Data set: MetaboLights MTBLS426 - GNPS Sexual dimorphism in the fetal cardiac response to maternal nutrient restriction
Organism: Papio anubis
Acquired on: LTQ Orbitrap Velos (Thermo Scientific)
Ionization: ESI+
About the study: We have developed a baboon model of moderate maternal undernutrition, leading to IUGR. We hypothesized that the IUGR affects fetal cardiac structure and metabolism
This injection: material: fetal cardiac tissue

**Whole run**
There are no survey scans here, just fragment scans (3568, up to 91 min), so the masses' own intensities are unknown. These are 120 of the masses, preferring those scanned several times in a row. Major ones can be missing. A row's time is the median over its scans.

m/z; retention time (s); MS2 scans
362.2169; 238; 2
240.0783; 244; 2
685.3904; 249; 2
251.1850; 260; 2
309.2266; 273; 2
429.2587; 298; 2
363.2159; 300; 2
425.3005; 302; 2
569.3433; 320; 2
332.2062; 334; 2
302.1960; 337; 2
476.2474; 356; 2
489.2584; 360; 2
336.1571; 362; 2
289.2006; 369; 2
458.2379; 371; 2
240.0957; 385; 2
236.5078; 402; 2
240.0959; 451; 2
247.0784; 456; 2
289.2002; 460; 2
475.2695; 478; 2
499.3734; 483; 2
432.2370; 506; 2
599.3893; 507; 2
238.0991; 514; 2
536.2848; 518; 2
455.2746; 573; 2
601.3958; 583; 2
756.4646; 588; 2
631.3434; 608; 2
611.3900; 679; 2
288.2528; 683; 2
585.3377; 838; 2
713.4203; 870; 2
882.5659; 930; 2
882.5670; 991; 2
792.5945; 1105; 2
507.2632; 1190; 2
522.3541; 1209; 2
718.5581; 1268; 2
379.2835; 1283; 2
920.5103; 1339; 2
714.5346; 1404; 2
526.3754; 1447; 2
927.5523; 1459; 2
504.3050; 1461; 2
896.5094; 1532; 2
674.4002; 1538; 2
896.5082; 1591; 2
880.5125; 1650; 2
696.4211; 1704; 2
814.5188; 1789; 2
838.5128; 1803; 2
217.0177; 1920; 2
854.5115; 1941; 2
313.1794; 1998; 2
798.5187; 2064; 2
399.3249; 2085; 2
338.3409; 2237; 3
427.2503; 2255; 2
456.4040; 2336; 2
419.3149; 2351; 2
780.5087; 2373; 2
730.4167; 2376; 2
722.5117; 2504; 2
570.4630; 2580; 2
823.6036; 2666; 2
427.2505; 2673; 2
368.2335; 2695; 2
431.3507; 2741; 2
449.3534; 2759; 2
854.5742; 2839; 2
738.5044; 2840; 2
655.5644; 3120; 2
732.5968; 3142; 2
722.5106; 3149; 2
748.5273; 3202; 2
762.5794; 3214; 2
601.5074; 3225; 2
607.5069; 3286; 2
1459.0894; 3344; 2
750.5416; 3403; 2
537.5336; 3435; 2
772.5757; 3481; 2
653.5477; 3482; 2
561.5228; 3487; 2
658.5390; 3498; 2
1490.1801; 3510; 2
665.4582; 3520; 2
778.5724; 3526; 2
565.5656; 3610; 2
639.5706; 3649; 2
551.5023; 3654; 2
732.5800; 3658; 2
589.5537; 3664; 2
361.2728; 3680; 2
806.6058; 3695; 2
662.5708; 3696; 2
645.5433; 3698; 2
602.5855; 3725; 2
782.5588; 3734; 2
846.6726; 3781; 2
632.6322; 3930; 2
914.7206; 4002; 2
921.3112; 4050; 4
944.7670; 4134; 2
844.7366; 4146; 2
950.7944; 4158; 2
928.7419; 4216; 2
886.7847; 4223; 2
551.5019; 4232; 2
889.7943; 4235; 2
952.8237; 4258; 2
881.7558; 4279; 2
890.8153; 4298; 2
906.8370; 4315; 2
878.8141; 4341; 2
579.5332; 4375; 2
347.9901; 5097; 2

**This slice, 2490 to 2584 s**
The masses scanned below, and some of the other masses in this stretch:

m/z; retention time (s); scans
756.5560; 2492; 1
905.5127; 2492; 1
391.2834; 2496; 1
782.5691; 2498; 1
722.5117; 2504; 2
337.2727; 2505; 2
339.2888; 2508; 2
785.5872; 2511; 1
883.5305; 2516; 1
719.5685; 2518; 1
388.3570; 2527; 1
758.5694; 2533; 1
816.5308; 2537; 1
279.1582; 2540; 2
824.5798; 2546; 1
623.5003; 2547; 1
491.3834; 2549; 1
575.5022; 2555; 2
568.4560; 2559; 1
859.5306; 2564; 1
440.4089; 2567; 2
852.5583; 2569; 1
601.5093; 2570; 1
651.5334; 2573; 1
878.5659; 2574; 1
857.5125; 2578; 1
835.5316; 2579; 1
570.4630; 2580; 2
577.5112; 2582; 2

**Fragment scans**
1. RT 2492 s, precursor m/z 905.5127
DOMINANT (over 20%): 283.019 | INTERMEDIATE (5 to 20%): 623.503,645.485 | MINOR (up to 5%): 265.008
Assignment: [M+Na]+ of PI 38:6, C47H79O13P. Confidence 0.98.
Fragment ions: 283.019 = C6H13NaO9P+

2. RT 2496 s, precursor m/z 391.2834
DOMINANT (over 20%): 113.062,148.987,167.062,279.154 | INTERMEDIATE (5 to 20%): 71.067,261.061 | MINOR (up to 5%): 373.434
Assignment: Best ion formula, uncertain: C24H39O4+. Much of the strong signal is not assigned to this ion.

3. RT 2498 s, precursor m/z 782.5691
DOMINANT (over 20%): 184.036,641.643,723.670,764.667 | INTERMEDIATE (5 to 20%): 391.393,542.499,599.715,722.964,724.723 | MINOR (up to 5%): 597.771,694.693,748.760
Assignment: Best ion formula, uncertain: C44H81NO8P+. Much of the strong signal is not assigned to this ion.

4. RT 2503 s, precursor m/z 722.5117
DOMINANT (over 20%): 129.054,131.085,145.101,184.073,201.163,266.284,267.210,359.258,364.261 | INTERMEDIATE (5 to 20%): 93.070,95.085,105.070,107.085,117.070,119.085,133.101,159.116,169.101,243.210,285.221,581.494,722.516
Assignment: Composition C41H73NO7P+; not identified further. Confidence 1.00. Likely class: Glycerophospholipids.
Fragment ions: 93.070 = C7H9+; 95.085 = C7H11+; 105.070 = C8H9+; 107.085 = C8H11+; 117.070 = C9H9+; 119.085 = C9H11+; 129.054 = C6H9O3+; 131.085 = C10H11+; 133.101 = C10H13+; 145.101 = C11H13+; 159.116 = C12H15+; 169.101 = C13H13+; 184.073 = C5H15NO4P+; 201.163 = C15H21+; 243.210 = C18H27+; 266.284 = C18H36N+; 267.210 = C20H27+; 285.221 = C20H29O+; 359.258 = C23H35O3+; 364.261 = C18H39NO4P+; 581.494 = C39H65O3+ (C2H8NO4P lost); 722.516 = C41H73NO7P+ precursor

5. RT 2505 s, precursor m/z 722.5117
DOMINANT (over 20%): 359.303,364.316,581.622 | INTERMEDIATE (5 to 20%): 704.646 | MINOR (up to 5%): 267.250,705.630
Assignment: Composition C41H73NO7P+; not identified further. A better scan would help confirm this.

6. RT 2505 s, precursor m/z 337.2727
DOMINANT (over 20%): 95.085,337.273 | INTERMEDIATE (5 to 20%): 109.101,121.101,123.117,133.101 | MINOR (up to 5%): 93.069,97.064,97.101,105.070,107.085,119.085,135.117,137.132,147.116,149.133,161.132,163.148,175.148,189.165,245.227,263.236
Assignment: Composition C21H37O3+; not identified further. Confidence 1.00.
Fragment ions: 93.069 = C7H9+; 95.085 = C7H11+; 97.064 = C6H9O+; 97.101 = C7H13+; 105.070 = C8H9+; 107.085 = C8H11+; 109.101 = C8H13+; 119.085 = C9H11+; 121.101 = C9H13+; 123.117 = C9H15+; 133.101 = C10H13+; 135.117 = C10H15+; 137.132 = C10H17+; 147.116 = C11H15+ (C10H22O3 lost); 149.133 = C11H17+ (C10H20O3 lost); 161.132 = C12H17+ (C9H20O3 lost); 163.148 = C12H19+ (C9H18O3 lost); 175.148 = C13H19+ (C8H18O3 lost); 189.165 = C14H21+ (C7H16O3 lost); 245.227 = C18H29+ (C3H8O3 lost); 263.236 = C18H31O+ (C3H6O2 lost); 337.273 = C21H37O3+ precursor

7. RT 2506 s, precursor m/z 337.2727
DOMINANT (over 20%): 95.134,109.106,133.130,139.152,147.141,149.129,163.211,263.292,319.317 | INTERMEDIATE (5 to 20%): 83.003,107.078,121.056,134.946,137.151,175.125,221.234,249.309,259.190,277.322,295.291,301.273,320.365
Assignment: Best ion formula, uncertain: C21H37O3+. Much of the strong signal is not assigned to this ion.

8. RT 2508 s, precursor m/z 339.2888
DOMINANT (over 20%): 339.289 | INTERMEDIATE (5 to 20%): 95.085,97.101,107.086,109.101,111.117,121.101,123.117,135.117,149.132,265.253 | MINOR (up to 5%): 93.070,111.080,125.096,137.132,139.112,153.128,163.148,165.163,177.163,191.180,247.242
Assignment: Composition C21H39O3+; not identified further. Confidence 1.00.
Fragment ions: 93.070 = C7H9+; 95.085 = C7H11+; 97.101 = C7H13+; 107.086 = C8H11+; 109.101 = C8H13+; 111.080 = C7H11O+; 111.117 = C8H15+; 121.101 = C9H13+; 123.117 = C9H15+; 125.096 = C8H13O+; 135.117 = C10H15+; 137.132 = C10H17+; 139.112 = C9H15O+; 149.132 = C11H17+ (C10H22O3 lost); 153.128 = C10H17O+ (C11H22O2 lost); 163.148 = C12H19+ (C9H20O3 lost); 165.163 = C12H21+ (C9H18O3 lost); 177.163 = C13H21+ (C8H18O3 lost); 191.180 = C14H23+ (C7H16O3 lost); 247.242 = C18H31+ (C3H8O3 lost); 265.253 = C18H33O+ (C3H6O2 lost); 339.289 = C21H39O3+ precursor

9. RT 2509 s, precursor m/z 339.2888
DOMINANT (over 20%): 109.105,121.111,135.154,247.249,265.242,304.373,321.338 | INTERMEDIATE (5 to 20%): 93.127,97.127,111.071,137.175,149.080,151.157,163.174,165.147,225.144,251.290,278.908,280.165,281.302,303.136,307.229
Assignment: Composition C21H39O3+; not identified further. A better scan would help confirm this. Much of the strong signal is not assigned to this ion.

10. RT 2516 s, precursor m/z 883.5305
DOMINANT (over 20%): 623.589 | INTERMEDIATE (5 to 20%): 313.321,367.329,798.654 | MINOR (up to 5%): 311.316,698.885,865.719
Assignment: Best ion formula, uncertain: C47H80O13P+. A better scan would help confirm this. Much of the strong signal is not assigned to this ion.

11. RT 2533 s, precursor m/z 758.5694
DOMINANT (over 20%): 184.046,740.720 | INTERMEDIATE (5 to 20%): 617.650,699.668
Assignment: Best ion formula, uncertain: C42H81NO8P+. A better scan would help confirm this.

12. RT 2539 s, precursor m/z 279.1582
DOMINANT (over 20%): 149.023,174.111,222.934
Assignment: Likely formula C16H22O4 ([M+H]+, ion C16H23O4+). Confidence 0.77. Likely class: Benzene and substituted derivatives.
Candidates for C16H22O4 [M+H]+, with the chance of each: Diisobutyl phthalate, CC(C)COC(=O)c1ccccc1C(=O)OCC(C)C: 0.27; Dibutyl phthalate, CCCCOC(=O)c1ccccc1C(=O)OCCCC: 0.06; Octyl hydrogen phthalate, CCCCCCCCOC(=O)c1ccccc1C(=O)O: 0.06; other: 0.61
Fragment ions: 149.023 = C8H5O3+ (C8H18O lost)

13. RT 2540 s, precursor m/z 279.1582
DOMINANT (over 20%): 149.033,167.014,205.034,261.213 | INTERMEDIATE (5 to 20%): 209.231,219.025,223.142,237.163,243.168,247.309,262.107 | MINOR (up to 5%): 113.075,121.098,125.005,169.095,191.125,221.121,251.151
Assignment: Composition C16H23O4+; not identified further. A better scan would help confirm this. Much of the strong signal is not assigned to this ion.

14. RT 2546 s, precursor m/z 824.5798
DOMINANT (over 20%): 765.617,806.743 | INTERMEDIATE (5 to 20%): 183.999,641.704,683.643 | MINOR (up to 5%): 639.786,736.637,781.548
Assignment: Best ion formula, uncertain: C46H83NO9P+. A better scan would help confirm this.

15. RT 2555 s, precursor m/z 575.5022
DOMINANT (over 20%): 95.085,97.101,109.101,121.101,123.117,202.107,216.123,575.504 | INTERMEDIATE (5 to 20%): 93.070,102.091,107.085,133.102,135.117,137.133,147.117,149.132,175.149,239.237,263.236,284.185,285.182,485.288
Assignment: Likely formula C37H68O5 ([M+H-H2O]+, ion C37H67O4+). Confidence 0.88. Likely class: Glycerolipids.
Fragment ions: 93.070 = C7H9+; 95.085 = C7H11+; 97.101 = C7H13+; 107.085 = C8H11+; 109.101 = C8H13+; 121.101 = C9H13+; 123.117 = C9H15+; 133.102 = C10H13+; 135.117 = C10H15+; 137.133 = C10H17+; 147.117 = C11H15+; 149.132 = C11H17+; 175.149 = C13H19+; 239.237 = C16H31O+; 263.236 = C18H31O+; 575.504 = C37H67O4+ precursor

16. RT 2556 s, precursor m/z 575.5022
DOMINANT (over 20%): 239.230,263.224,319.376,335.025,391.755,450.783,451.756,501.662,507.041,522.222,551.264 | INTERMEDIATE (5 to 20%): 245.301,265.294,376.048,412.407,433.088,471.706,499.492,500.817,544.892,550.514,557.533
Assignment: Composition C37H67O4+; not identified further. A better scan would help confirm this. Much of the strong signal is not assigned to this ion.

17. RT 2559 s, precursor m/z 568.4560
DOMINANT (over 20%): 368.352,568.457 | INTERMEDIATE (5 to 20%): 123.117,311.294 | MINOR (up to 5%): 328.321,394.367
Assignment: Best ion formula, uncertain: C33H62NO6+. Confidence 0.85.
Fragment ions: 123.117 = C9H15+; 311.294 = C20H39O2+; 368.352 = C23H46NO2+; 394.367 = C25H48NO2+ (C8H14O4 lost); 568.457 = C33H62NO6+ precursor

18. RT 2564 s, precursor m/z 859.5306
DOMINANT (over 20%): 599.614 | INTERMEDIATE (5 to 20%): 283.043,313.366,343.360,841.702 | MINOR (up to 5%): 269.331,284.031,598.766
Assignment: Best ion formula, uncertain: C50H76NaO10+. Much of the strong signal is not assigned to this ion.

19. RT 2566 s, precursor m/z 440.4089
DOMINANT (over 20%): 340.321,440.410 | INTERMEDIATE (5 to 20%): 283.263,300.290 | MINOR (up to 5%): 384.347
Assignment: Likely formula C27H53NO3 ([M+H]+, ion C27H54NO3+). Confidence 0.93.
Candidates for C27H53NO3 [M+H]+, with the chance of each: CCCCCCCCCCCCCCCC(=O)OCCN1C(C)(C)CC(O)CC1(C)C (in silico): 0.20; other: 0.80
Fragment ions: 283.263 = C18H35O2+ (C9H19NO lost); 300.290 = C18H38NO2+ (C9H16O lost); 340.321 = C21H42NO2+ (C6H12O lost); 384.347 = C23H46NO3+ (C4H8 lost); 440.410 = C27H54NO3+ precursor

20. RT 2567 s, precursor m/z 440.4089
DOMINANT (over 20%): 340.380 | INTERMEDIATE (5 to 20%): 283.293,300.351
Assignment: Composition C27H54NO3+; not identified further. A better scan would help confirm this.

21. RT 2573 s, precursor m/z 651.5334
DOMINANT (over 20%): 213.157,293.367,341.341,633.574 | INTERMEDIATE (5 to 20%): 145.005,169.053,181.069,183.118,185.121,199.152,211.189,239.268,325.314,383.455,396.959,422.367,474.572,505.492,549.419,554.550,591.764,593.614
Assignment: Best ion formula, uncertain: C43H71O4+.

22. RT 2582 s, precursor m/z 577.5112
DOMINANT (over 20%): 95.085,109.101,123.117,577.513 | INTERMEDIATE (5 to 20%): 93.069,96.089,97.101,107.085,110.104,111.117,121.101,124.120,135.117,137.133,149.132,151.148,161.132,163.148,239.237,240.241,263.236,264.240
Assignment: Fragments with one fitting formula: 163.148 C12H19+, 161.132 C12H17+, 151.148 C11H19+, 149.132 C11H17+, 137.133 C10H17+, 135.117 C10H15+, 123.117 C9H15+, 121.101 C9H13+, 111.117 C8H15+, 109.101 C8H13+, 107.085 C8H11+, 97.101 C7H13+, 95.085 C7H11+, 93.069 C7H9+.

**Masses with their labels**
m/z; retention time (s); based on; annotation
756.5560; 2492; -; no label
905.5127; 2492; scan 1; PI 38:6, C47H79O13P [M+Na]+
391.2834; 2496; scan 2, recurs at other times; tentatively C24H39O4+ (the spectrum may be mixed) (perhaps background, or a peak's tail)
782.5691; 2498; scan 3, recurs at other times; tentatively C44H81NO8P+ (the spectrum may be mixed) (perhaps background, or a peak's tail)
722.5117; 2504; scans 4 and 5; C41H73NO7P+
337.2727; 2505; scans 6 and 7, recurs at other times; C21H37O3+ (perhaps background, or a peak's tail)
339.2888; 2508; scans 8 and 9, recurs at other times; C21H39O3+ (perhaps background, or a peak's tail)
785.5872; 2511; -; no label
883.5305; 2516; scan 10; tentatively C47H80O13P+ (the spectrum may be mixed)
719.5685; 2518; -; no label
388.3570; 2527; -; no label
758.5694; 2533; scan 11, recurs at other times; tentatively C42H81NO8P+ (perhaps background, or a peak's tail)
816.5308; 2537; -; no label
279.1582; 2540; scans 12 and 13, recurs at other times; probably C16H22O4 [M+H]+ (perhaps background, or a peak's tail)
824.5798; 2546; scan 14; tentatively C46H83NO9P+
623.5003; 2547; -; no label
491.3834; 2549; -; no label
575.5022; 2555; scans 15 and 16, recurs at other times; probably C37H68O5 [M+H-H2O]+ (perhaps background, or a peak's tail)
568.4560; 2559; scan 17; tentatively C33H62NO6+
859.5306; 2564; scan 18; tentatively C50H76NaO10+ (the spectrum may be mixed)
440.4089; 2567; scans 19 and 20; probably C27H53NO3 [M+H]+
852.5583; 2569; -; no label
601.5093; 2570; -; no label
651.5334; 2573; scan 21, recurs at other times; tentatively C43H71O4+ (perhaps background, or a peak's tail)
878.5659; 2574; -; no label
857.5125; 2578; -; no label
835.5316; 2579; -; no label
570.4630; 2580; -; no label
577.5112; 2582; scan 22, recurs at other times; no label (perhaps background, or a peak's tail)